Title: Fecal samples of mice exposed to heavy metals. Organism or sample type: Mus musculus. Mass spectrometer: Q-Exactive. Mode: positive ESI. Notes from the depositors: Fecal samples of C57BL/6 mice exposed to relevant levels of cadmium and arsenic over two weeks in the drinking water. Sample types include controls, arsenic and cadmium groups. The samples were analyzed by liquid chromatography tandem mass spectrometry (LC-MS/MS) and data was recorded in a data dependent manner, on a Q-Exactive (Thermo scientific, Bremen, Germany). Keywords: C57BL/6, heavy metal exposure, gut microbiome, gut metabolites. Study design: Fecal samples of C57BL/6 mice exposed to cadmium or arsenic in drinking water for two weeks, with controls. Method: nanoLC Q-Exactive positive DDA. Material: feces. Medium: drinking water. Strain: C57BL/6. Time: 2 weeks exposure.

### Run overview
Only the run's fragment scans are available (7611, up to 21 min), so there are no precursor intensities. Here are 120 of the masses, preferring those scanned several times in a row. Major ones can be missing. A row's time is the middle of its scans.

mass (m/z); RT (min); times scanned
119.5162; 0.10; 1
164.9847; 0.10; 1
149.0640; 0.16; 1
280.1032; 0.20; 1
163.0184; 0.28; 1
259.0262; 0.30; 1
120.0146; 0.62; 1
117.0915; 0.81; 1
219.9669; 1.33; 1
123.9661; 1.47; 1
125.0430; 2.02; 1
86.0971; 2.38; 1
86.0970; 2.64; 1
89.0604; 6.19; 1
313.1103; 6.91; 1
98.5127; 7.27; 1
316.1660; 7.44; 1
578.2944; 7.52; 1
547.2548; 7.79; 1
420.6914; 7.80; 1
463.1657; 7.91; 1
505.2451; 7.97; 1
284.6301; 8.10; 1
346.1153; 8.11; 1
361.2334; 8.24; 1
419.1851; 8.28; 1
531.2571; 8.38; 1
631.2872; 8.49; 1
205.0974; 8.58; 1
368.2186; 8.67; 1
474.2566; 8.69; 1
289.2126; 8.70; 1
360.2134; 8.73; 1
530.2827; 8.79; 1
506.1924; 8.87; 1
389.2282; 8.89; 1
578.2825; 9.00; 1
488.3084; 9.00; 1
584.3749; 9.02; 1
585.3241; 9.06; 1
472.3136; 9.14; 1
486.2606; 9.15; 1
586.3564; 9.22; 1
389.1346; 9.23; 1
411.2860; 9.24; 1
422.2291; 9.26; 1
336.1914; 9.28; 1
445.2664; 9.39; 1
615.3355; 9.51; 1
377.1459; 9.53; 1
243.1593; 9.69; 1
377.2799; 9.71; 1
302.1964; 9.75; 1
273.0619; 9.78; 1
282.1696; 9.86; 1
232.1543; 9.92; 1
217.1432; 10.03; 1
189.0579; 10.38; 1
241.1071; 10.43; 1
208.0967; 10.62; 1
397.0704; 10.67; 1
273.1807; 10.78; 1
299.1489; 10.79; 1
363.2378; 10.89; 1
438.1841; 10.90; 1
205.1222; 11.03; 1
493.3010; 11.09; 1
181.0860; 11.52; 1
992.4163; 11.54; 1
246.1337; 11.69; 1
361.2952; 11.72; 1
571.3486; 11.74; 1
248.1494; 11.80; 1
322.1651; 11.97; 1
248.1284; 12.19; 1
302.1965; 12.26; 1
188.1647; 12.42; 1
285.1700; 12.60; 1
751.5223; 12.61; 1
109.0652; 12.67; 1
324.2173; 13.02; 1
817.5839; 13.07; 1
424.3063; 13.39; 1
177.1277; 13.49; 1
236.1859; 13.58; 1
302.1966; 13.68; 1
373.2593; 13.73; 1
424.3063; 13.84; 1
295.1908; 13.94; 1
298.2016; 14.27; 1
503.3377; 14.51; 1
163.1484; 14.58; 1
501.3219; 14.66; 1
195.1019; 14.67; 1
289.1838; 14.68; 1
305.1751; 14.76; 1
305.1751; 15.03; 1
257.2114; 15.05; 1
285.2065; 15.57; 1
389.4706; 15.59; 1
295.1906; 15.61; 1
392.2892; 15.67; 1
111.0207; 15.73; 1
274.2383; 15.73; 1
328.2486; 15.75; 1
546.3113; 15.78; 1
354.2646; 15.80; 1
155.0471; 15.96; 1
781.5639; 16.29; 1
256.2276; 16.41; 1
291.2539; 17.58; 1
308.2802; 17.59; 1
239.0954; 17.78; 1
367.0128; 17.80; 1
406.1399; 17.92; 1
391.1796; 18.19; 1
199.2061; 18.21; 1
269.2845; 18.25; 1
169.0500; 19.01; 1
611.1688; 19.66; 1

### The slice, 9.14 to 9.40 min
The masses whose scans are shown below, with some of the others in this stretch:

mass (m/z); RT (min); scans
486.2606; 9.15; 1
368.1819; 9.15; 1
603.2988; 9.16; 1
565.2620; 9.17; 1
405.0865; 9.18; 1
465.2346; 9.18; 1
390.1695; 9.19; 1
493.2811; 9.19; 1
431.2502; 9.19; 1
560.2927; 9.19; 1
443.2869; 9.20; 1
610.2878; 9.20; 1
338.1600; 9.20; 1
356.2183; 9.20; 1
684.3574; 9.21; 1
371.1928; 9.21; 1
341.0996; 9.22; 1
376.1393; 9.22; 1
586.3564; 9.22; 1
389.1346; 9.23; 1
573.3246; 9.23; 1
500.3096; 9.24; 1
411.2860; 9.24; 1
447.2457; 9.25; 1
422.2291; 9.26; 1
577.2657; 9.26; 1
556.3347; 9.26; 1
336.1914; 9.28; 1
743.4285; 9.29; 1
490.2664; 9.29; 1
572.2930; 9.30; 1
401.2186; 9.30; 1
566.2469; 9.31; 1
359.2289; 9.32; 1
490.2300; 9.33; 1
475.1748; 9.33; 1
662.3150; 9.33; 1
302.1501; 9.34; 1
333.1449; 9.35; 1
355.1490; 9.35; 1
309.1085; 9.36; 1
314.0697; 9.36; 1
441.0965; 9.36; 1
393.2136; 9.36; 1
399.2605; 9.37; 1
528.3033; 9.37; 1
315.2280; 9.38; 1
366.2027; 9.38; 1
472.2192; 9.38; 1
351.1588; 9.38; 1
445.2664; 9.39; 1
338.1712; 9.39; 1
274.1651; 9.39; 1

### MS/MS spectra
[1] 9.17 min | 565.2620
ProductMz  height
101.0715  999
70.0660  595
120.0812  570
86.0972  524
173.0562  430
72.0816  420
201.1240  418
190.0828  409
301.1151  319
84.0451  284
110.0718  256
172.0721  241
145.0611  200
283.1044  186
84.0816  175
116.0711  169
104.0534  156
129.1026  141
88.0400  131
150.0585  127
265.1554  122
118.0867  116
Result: Ion formula C25H37N6O9+; adduct and structure open. Likely class: Polypeptides. A better scan would help confirm this.
Peak formulas, by exact mass: 301.1151 C11H17N4O6+; 265.1554 C14H21N2O3+; 201.1240 C9H17N2O3+; 190.0828 C6H12N3O4+; 173.0562 C6H9N2O4+; 172.0721 C6H10N3O3+; 145.0611 C5H9N2O3+; 129.1026 C6H13N2O+; 120.0812 C8H10N+; 118.0867 C5H12NO2+; 116.0711 C5H10NO2+; 110.0718 C5H8N3+; 101.0715 C4H9N2O+; 88.0400 C3H6NO2+; 86.0972 C5H12N+; 84.0816 C5H10N+; 84.0451 C4H6NO+; 72.0816 C4H10N+; 70.0660 C4H8N+

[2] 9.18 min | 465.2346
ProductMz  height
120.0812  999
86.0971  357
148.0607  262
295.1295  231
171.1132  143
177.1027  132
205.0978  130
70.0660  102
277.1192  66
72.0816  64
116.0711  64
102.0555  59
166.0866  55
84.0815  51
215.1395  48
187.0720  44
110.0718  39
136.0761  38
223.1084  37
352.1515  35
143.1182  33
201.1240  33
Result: C22H33N4O7+; most likely C22H32N4O7 as [M+H]+. No structure assigned. Likely class: Polypeptides.
Chance of each structure for C22H32N4O7 [M+H]+: CC(C)CC(NC(=O)CN)C(=O)NC(Cc1ccccc1)C(=O)NC(CCC(=O)O)C(=O)O (in silico): 16%; CCC(C)C(NC(=O)CN)C(=O)NC(Cc1ccccc1)C(=O)NC(CCC(=O)O)C(=O)O (in silico): 4%; none of these: 80%
Peak formulas, by exact mass: 295.1295 C14H19N2O5+; 277.1192 C14H17N2O4+; 215.1395 C10H19N2O3+; 205.0978 C11H13N2O2+; 187.0720 C7H11N2O4+; 177.1027 C10H13N2O+; 171.1132 C8H15N2O2+; 166.0866 C9H12NO2+; 148.0607 C5H10NO4+; 120.0812 C8H10N+; 116.0711 C5H10NO2+; 102.0555 C4H8NO2+; 86.0971 C5H12N+; 84.0815 C5H10N+; 72.0816 C4H10N+; 70.0660 C4H8N+

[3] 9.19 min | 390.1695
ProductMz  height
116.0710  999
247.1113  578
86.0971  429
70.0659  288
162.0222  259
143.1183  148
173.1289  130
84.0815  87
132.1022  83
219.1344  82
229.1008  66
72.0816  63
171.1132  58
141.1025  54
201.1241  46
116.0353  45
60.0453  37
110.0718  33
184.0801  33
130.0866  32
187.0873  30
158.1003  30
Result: C16H28N3O6S+; most likely C16H27N3O6S as [M+H]+. No structure assigned.
Peak formulas, by exact mass: 247.1113 C10H19N2O3S+; 229.1008 C10H17N2O2S+; 219.1344 C9H19N2O4+; 201.1241 C9H17N2O3+; 173.1289 C8H17N2O2+; 171.1132 C8H15N2O2+; 162.0222 C5H8NO3S+; 143.1183 C7H15N2O+; 141.1025 C7H13N2O+; 132.1022 C6H14NO2+; 116.0710 C5H10NO2+; 116.0353 C4H6NO3+; 86.0971 C5H12N+; 84.0815 C5H10N+; 72.0816 C4H10N+; 70.0659 C4H8N+

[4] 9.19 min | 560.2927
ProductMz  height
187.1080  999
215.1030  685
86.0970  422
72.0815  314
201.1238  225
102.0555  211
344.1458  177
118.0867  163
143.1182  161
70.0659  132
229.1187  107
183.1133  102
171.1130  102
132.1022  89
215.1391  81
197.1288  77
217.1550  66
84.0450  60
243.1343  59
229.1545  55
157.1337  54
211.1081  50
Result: C24H42N5O10+; most likely C24H41N5O10 as [M+H]+. No structure assigned.
Peak formulas, by exact mass: 344.1458 C14H22N3O7+; 243.1343 C11H19N2O4+; 229.1187 C10H17N2O4+; 217.1550 C10H21N2O3+; 215.1030 C9H15N2O4+; 211.1081 C10H15N2O3+; 201.1238 C9H17N2O3+; 197.1288 C10H17N2O2+; 187.1080 C8H15N2O3+; 183.1133 C9H15N2O2+; 171.1130 C8H15N2O2+; 157.1337 C8H17N2O+; 143.1182 C7H15N2O+; 132.1022 C6H14NO2+; 118.0867 C5H12NO2+; 102.0555 C4H8NO2+; 86.0970 C5H12N+; 84.0450 C4H6NO+; 72.0815 C4H10N+; 70.0659 C4H8N+

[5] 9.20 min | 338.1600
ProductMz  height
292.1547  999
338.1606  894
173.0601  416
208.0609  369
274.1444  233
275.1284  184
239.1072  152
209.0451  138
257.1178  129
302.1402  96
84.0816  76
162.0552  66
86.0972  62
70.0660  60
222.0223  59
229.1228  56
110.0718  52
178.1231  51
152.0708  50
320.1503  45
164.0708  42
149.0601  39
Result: C17H24NO6+; most likely C17H23NO6 as [M+H]+. No structure assigned.
Peak formulas, by exact mass: 338.1606 C17H24NO6+ (precursor); 320.1503 C17H22NO5+ (H2O lost); 302.1402 C17H20NO4+ (2 H2O lost); 292.1547 C16H22NO4+ (CH2O2 lost); 275.1284 C16H19O4+ (CH5NO2 lost); 274.1444 C16H20NO3+ (CH2O2 + H2O lost); 257.1178 C16H17O3+; 239.1072 C16H15O2+; 229.1228 C15H17O2+; 209.0451 C10H9O5+; 208.0609 C10H10NO4+; 178.1231 C11H16NO+; 173.0601 C11H9O2+; 164.0708 C9H10NO2+; 162.0552 C9H8NO2+; 152.0708 C8H10NO2+; 86.0972 C5H12N+; 84.0816 C5H10N+; 70.0660 C4H8N+

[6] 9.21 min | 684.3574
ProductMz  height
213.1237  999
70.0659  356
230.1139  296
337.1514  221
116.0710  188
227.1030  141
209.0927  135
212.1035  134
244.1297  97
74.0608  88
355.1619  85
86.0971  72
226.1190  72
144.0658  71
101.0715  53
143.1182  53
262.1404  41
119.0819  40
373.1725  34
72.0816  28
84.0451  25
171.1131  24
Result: C30H50N7O11+; most likely C30H49N7O11 as [M+H]+. No structure assigned. Likely class: Carboxylic acids and derivatives.
Peak formulas, by exact mass: 262.1404 C10H20N3O5+; 244.1297 C10H18N3O4+; 230.1139 C9H16N3O4+; 227.1030 C10H15N2O4+; 226.1190 C10H16N3O3+; 213.1237 C10H17N2O3+; 212.1035 C9H14N3O3+; 209.0927 C10H13N2O3+; 144.0658 C6H10NO3+; 143.1182 C7H15N2O+; 119.0819 C4H11N2O2+; 116.0710 C5H10NO2+; 101.0715 C4H9N2O+; 86.0971 C5H12N+; 74.0608 C3H8NO+; 70.0659 C4H8N+

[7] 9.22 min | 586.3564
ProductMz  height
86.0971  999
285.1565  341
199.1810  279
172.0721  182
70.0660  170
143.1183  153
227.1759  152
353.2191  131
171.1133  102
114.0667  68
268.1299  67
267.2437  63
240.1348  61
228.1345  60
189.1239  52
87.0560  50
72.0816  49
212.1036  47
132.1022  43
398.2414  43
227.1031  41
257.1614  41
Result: C26H48N7O8+; most likely C26H47N7O8 as [M+H]+. No structure assigned.
Peak formulas, by exact mass: 398.2414 C18H32N5O5+; 268.1299 C12H18N3O4+; 267.2437 C16H31N2O+; 257.1614 C11H21N4O3+; 240.1348 C11H18N3O3+; 228.1345 C10H18N3O3+; 227.1759 C12H23N2O2+; 227.1031 C10H15N2O4+; 212.1036 C9H14N3O3+; 199.1810 C11H23N2O+; 189.1239 C8H17N2O3+; 172.0721 C6H10N3O3+; 171.1133 C8H15N2O2+; 143.1183 C7H15N2O+; 132.1022 C6H14NO2+; 114.0667 C4H8N3O+; 87.0560 C3H7N2O+; 86.0971 C5H12N+; 72.0816 C4H10N+; 70.0660 C4H8N+

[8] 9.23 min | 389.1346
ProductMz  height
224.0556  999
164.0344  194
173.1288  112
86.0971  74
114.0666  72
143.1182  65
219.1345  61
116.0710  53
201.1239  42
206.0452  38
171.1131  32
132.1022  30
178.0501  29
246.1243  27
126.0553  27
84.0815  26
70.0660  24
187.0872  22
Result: C19H21N2O7+; most likely C19H20N2O7 as [M+H]+. No structure assigned. Likely class: Carboxylic acids and derivatives.
Peak formulas, by exact mass: 224.0556 C10H10NO5+; 164.0344 C8H6NO3+; 143.1182 C7H15N2O+; 116.0710 C5H10NO2+; 86.0971 C5H12N+

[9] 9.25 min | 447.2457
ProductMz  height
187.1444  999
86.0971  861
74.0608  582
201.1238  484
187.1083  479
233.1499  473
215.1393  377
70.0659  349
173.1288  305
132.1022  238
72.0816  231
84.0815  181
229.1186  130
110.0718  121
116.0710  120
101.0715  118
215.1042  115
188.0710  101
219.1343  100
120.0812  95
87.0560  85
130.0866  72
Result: C19H35N4O8+; most likely C19H34N4O8 as [M+H]+. No structure assigned.
Peak formulas, by exact mass: 233.1499 C10H21N2O4+; 229.1186 C10H17N2O4+; 219.1343 C9H19N2O4+; 215.1393 C10H19N2O3+; 215.1042 C9H15N2O4+; 201.1238 C9H17N2O3+; 188.0710 C11H10NO2+; 187.1444 C9H19N2O2+; 187.1083 C8H15N2O3+; 173.1288 C8H17N2O2+; 132.1022 C6H14NO2+; 130.0866 C6H12NO2+; 120.0812 C8H10N+; 116.0710 C5H10NO2+; 110.0718 C5H8N3+; 101.0715 C4H9N2O+; 87.0560 C3H7N2O+; 86.0971 C5H12N+; 84.0815 C5H10N+; 74.0608 C3H8NO+; 72.0816 C4H10N+; 70.0659 C4H8N+

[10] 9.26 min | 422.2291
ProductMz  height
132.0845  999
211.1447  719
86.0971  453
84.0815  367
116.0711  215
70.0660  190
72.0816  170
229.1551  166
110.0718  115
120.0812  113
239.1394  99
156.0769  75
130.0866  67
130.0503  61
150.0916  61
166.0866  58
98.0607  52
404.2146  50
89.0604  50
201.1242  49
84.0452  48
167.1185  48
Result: C21H32N3O6+; most likely C21H31N3O6 as [M+H]+. No structure assigned.
Peak formulas, by exact mass: 239.1394 C12H19N2O3+; 229.1551 C11H21N2O3+; 211.1447 C11H19N2O2+; 201.1242 C9H17N2O3+; 167.1185 C9H15N2O+; 166.0866 C9H12NO2+; 156.0769 C6H10N3O2+; 150.0916 C9H12NO+; 130.0866 C6H12NO2+; 130.0503 C5H8NO3+; 120.0812 C8H10N+; 116.0711 C5H10NO2+; 110.0718 C5H8N3+; 98.0607 C5H8NO+; 86.0971 C5H12N+; 84.0815 C5H10N+; 84.0452 C4H6NO+; 72.0816 C4H10N+; 70.0660 C4H8N+

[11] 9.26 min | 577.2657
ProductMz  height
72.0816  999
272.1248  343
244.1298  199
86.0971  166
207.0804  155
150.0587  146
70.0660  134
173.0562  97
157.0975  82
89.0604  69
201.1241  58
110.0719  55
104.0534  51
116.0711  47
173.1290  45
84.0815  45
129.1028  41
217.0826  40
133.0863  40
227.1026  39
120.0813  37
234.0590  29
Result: Ion formula C23H41N6O9S+; adduct and structure open.
Peak formulas, by exact mass: 272.1248 C11H18N3O5+; 244.1298 C10H18N3O4+; 217.0826 C8H13N2O5+; 201.1241 C9H17N2O3+; 173.1290 C8H17N2O2+; 173.0562 C6H9N2O4+; 157.0975 C7H13N2O2+; 150.0587 C5H12NO2S+; 133.0863 C6H13O3+; 129.1028 C6H13N2O+; 116.0711 C5H10NO2+; 110.0719 C5H8N3+; 104.0534 C4H10NS+; 89.0604 C4H9O2+; 86.0971 C5H12N+; 84.0815 C5H10N+; 72.0816 C4H10N+; 70.0660 C4H8N+

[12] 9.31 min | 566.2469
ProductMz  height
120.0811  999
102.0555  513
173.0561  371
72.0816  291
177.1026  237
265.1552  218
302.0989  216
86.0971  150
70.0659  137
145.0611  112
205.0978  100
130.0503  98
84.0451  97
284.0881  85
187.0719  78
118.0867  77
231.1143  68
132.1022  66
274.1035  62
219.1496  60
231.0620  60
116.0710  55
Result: Ion formula C25H36N5O10+; adduct and structure open.
Peak formulas, by exact mass: 284.0881 C11H14N3O6+; 274.1035 C10H16N3O6+; 265.1552 C14H21N2O3+; 231.1143 C13H15N2O2+; 231.0620 C8H11N2O6+; 219.1496 C13H19N2O+; 205.0978 C11H13N2O2+; 187.0719 C7H11N2O4+; 177.1026 C10H13N2O+; 173.0561 C6H9N2O4+; 145.0611 C5H9N2O3+; 132.1022 C6H14NO2+; 130.0503 C5H8NO3+; 120.0811 C8H10N+; 118.0867 C5H12NO2+; 116.0710 C5H10NO2+; 102.0555 C4H8NO2+; 86.0971 C5H12N+; 84.0451 C4H6NO+; 72.0816 C4H10N+; 70.0659 C4H8N+

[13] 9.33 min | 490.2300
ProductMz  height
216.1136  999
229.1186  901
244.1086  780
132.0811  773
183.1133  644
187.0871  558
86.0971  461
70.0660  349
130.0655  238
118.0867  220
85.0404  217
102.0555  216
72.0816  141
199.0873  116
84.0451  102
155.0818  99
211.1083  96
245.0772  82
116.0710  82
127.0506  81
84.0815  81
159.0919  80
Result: C23H32N5O7+; most likely C23H31N5O7 as [M+H]+. No structure assigned. Likely class: Polypeptides.
Peak formulas, by exact mass: 245.0772 C9H13N2O6+; 244.1086 C13H14N3O2+; 229.1186 C10H17N2O4+; 216.1136 C12H14N3O+; 211.1083 C10H15N2O3+; 199.0873 C12H11N2O+; 187.0871 C11H11N2O+; 183.1133 C9H15N2O2+; 159.0919 C10H11N2+; 155.0818 C7H11N2O2+; 132.0811 C9H10N+; 130.0655 C9H8N+; 127.0506 C5H7N2O2+; 118.0867 C5H12NO2+; 116.0710 C5H10NO2+; 102.0555 C4H8NO2+; 86.0971 C5H12N+; 85.0404 C3H5N2O+; 84.0815 C5H10N+; 84.0451 C4H6NO+; 72.0816 C4H10N+; 70.0660 C4H8N+

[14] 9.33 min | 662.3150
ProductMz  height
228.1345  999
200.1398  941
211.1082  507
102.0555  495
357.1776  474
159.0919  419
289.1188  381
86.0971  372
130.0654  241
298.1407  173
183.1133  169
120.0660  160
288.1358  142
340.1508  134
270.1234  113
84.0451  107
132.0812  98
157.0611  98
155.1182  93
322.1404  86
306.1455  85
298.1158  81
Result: C30H44N7O10+; most likely C30H43N7O10 as [M+H]+. No structure assigned. Likely class: Polypeptides.
Chance of each structure for C30H43N7O10 [M+H]+: CC(C)CC(NC(=O)C(N)CC(N)=O)C(=O)NC(CCC(=O)O)C(=O)NC(Cc1c[nH]c2ccccc12)C(=O)NC(C(=O)O)C(C)O (in silico): 15%; none of these: 85%
Peak formulas, by exact mass: 322.1404 C15H20N3O5+; 306.1455 C15H20N3O4+; 298.1407 C13H20N3O5+; 289.1188 C15H17N2O4+; 288.1358 C15H18N3O3+; 228.1345 C10H18N3O3+; 211.1082 C10H15N2O3+; 200.1398 C9H18N3O2+; 183.1133 C9H15N2O2+; 159.0919 C10H11N2+; 157.0611 C6H9N2O3+; 155.1182 C8H15N2O+; 132.0812 C9H10N+; 130.0654 C9H8N+; 120.0660 C4H10NO3+; 102.0555 C4H8NO2+; 86.0971 C5H12N+; 84.0451 C4H6NO+

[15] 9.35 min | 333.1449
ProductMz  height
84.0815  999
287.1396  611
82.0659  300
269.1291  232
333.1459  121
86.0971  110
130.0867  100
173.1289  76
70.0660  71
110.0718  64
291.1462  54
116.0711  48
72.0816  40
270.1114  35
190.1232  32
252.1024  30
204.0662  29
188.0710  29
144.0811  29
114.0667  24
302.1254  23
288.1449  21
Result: Best formula C17H20N2O5 as [M+H]+; not identified further.
Peak formulas, by exact mass: 333.1459 C17H21N2O5+ (precursor); 287.1396 C16H19N2O3+ (CH2O2 lost); 269.1291 C16H17N2O2+ (CH2O2 + H2O lost); 130.0867 C6H12NO2+; 116.0711 C5H10NO2+; 86.0971 C5H12N+; 84.0815 C5H10N+; 82.0659 C5H8N+; 70.0660 C4H8N+

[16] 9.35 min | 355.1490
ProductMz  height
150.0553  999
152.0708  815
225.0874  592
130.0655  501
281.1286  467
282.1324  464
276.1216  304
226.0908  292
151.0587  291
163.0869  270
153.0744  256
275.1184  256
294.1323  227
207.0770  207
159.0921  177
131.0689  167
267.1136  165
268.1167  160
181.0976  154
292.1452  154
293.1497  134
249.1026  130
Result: Losses from the precursor: C8H13NO5 to 152.0708. Small ions: 159.0921 C10H11N2+, 130.0655 C9H8N+.

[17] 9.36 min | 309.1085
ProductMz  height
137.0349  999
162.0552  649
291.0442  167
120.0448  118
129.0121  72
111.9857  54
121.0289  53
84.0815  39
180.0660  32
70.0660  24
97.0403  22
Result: [M+H]+ of C14H16N2O6; best candidate, uncertain: 2-[(4-acetamidobenzoyl)amino]pentanedioic acid, CC(=O)Nc1ccc(C(=O)NC(CCC(=O)O)C(=O)O)cc1. Likely class: Carboxylic acids and derivatives.
Chance of each structure for C14H16N2O6 [M+H]+: 2-[(4-acetamidobenzoyl)amino]pentanedioic acid, CC(=O)Nc1ccc(C(=O)NC(CCC(=O)O)C(=O)O)cc1: 67%; none of these: 33%
Peak formulas, by exact mass: 162.0552 C9H8NO2+; 137.0349 C6H5N2O2+; 121.0289 C7H5O2+; 120.0448 C7H6NO+

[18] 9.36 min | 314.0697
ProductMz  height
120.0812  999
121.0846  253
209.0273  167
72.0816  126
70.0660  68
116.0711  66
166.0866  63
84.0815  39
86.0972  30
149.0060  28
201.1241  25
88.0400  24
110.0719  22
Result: Tentative composition C13H16NO6S+.
Peak formulas, by exact mass: 209.0273 C10H9O3S+; 166.0866 C9H12NO2+; 120.0812 C8H10N+; 116.0711 C5H10NO2+; 72.0816 C4H10N+; 70.0660 C4H8N+

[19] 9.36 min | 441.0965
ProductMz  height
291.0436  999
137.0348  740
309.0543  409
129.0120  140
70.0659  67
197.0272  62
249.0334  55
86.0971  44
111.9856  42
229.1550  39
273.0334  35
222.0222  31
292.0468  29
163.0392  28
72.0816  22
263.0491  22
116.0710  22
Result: Losses from the precursor: C5H8O4 to 309.0543. Candidate ion formulas, none certain: C18H21N2O9S+ 0.53. Top candidate: [M+H]+ of C18H20N2O9S. Assuming C18H21N2O9S+: fragments: 309.0543 C13H13N2O5S+, 291.0436 C13H11N2O4S+, 249.0334 C11H9N2O3S+, 197.0272 C9H9O3S+, 137.0348 C6H5N2O2+, 129.0120 C4H5N2OS+, 111.9856 C4H2NOS+, 86.0971 C5H12N+, 70.0659 C4H8N+.

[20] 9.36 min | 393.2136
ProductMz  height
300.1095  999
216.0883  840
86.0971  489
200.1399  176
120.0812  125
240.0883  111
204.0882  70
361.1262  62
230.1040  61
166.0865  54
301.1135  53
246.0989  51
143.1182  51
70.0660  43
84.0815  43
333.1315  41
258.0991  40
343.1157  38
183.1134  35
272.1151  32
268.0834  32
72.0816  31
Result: Ion formula C19H29N4O5+; adduct and structure open. Likely class: Polypeptides.
Peak formulas, by exact mass: 240.0883 C11H14NO5+; 230.1040 C10H16NO5+; 216.0883 C9H14NO5+; 204.0882 C8H14NO5+; 200.1399 C9H18N3O2+; 166.0865 C9H12NO2+; 143.1182 C7H15N2O+; 120.0812 C8H10N+; 86.0971 C5H12N+; 84.0815 C5H10N+; 70.0660 C4H8N+

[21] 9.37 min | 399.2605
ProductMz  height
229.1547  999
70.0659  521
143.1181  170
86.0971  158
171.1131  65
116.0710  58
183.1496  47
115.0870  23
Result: [M+H]+ of C19H34N4O5; a weak lead is CCC(C)C(NC(=O)C1CCCN1C(=O)C(NC(=O)C(C)N)C(C)C)C(=O)O or something close to it.
Chance of each structure for C19H34N4O5 [M+H]+: CCC(C)C(NC(=O)C1CCCN1C(=O)C(NC(=O)C(C)N)C(C)C)C(=O)O: 36%; CC(C)CC(NC(=O)C1CCCN1C(=O)C(NC(=O)C(C)N)C(C)C)C(=O)O (in silico): 3%; none of these: 61%
Peak formulas, by exact mass: 229.1547 C11H21N2O3+; 183.1496 C10H19N2O+; 171.1131 C8H15N2O2+; 143.1181 C7H15N2O+; 116.0710 C5H10NO2+; 86.0971 C5H12N+; 70.0659 C4H8N+

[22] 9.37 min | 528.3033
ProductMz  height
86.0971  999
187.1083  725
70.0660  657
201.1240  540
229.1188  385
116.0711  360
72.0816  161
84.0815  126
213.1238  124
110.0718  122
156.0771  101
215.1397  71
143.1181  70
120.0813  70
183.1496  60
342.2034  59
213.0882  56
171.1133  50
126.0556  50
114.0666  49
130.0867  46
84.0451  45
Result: C24H42N5O8+; most likely C24H41N5O8 as [M+H]+. No structure assigned. Likely class: Polypeptides.
Peak formulas, by exact mass: 342.2034 C16H28N3O5+; 229.1188 C10H17N2O4+; 215.1397 C10H19N2O3+; 213.1238 C10H17N2O3+; 213.0882 C9H13N2O4+; 201.1240 C9H17N2O3+; 187.1083 C8H15N2O3+; 183.1496 C10H19N2O+; 171.1133 C8H15N2O2+; 156.0771 C6H10N3O2+; 143.1181 C7H15N2O+; 130.0867 C6H12NO2+; 126.0556 C6H8NO2+; 120.0813 C8H10N+; 116.0711 C5H10NO2+; 114.0666 C4H8N3O+; 110.0718 C5H8N3+; 86.0971 C5H12N+; 84.0815 C5H10N+; 84.0451 C4H6NO+; 72.0816 C4H10N+; 70.0660 C4H8N+

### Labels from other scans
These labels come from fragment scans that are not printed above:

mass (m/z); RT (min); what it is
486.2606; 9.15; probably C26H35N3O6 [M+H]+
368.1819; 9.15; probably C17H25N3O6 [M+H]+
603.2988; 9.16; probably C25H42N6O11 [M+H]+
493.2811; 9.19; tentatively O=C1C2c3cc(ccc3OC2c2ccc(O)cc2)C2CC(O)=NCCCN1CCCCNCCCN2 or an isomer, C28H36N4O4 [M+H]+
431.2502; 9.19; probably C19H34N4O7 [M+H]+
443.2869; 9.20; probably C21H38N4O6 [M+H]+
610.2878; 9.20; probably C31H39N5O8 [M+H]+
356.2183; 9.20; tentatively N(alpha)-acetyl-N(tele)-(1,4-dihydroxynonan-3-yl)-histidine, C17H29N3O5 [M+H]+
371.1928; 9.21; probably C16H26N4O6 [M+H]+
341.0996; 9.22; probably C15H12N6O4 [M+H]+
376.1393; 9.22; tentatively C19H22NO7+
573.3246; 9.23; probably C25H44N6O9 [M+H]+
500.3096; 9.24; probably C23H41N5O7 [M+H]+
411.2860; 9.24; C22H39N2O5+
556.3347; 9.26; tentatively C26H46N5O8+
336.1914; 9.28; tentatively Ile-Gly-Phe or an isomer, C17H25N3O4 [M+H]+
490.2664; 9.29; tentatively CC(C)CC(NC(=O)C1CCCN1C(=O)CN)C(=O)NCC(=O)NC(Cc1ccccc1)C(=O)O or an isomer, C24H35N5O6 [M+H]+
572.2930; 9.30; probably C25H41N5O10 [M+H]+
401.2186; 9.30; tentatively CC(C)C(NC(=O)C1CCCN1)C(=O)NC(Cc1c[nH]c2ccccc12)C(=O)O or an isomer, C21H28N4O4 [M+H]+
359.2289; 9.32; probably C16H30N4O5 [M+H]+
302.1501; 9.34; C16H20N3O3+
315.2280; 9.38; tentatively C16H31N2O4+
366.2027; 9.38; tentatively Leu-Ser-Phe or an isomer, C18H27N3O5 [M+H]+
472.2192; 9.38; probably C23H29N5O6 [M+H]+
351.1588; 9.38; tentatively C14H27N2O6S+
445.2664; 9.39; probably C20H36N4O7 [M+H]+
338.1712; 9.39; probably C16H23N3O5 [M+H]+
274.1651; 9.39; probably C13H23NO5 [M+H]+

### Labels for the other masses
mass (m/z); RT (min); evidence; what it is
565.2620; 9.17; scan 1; probably C25H37N6O9+
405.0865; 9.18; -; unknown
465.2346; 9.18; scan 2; probably C22H32N4O7 [M+H]+
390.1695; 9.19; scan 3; probably C16H27N3O6S [M+H]+
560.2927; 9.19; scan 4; probably C24H41N5O10 [M+H]+
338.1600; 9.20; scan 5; probably C17H23NO6 [M+H]+
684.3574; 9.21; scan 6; probably C30H49N7O11 [M+H]+
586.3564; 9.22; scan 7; probably C26H47N7O8 [M+H]+
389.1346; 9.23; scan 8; probably C19H20N2O7 [M+H]+
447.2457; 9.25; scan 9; probably C19H34N4O8 [M+H]+
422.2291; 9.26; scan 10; probably C21H31N3O6 [M+H]+
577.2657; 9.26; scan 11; C23H41N6O9S+
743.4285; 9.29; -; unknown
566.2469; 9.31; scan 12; C25H36N5O10+
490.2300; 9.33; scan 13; probably C23H31N5O7 [M+H]+
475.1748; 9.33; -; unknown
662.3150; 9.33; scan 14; probably C30H43N7O10 [M+H]+
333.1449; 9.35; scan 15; probably C17H20N2O5 [M+H]+
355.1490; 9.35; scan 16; unknown
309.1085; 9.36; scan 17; tentatively 2-[(4-acetamidobenzoyl)amino]pentanedioic acid, C14H16N2O6 [M+H]+
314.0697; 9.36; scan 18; tentatively C13H16NO6S+
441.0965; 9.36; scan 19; unknown
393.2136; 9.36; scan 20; C19H29N4O5+
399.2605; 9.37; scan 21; tentatively CCC(C)C(NC(=O)C1CCCN1C(=O)C(NC(=O)C(C)N)C(C)C)C(=O)O or an isomer, C19H34N4O5 [M+H]+
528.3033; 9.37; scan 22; probably C24H41N5O8 [M+H]+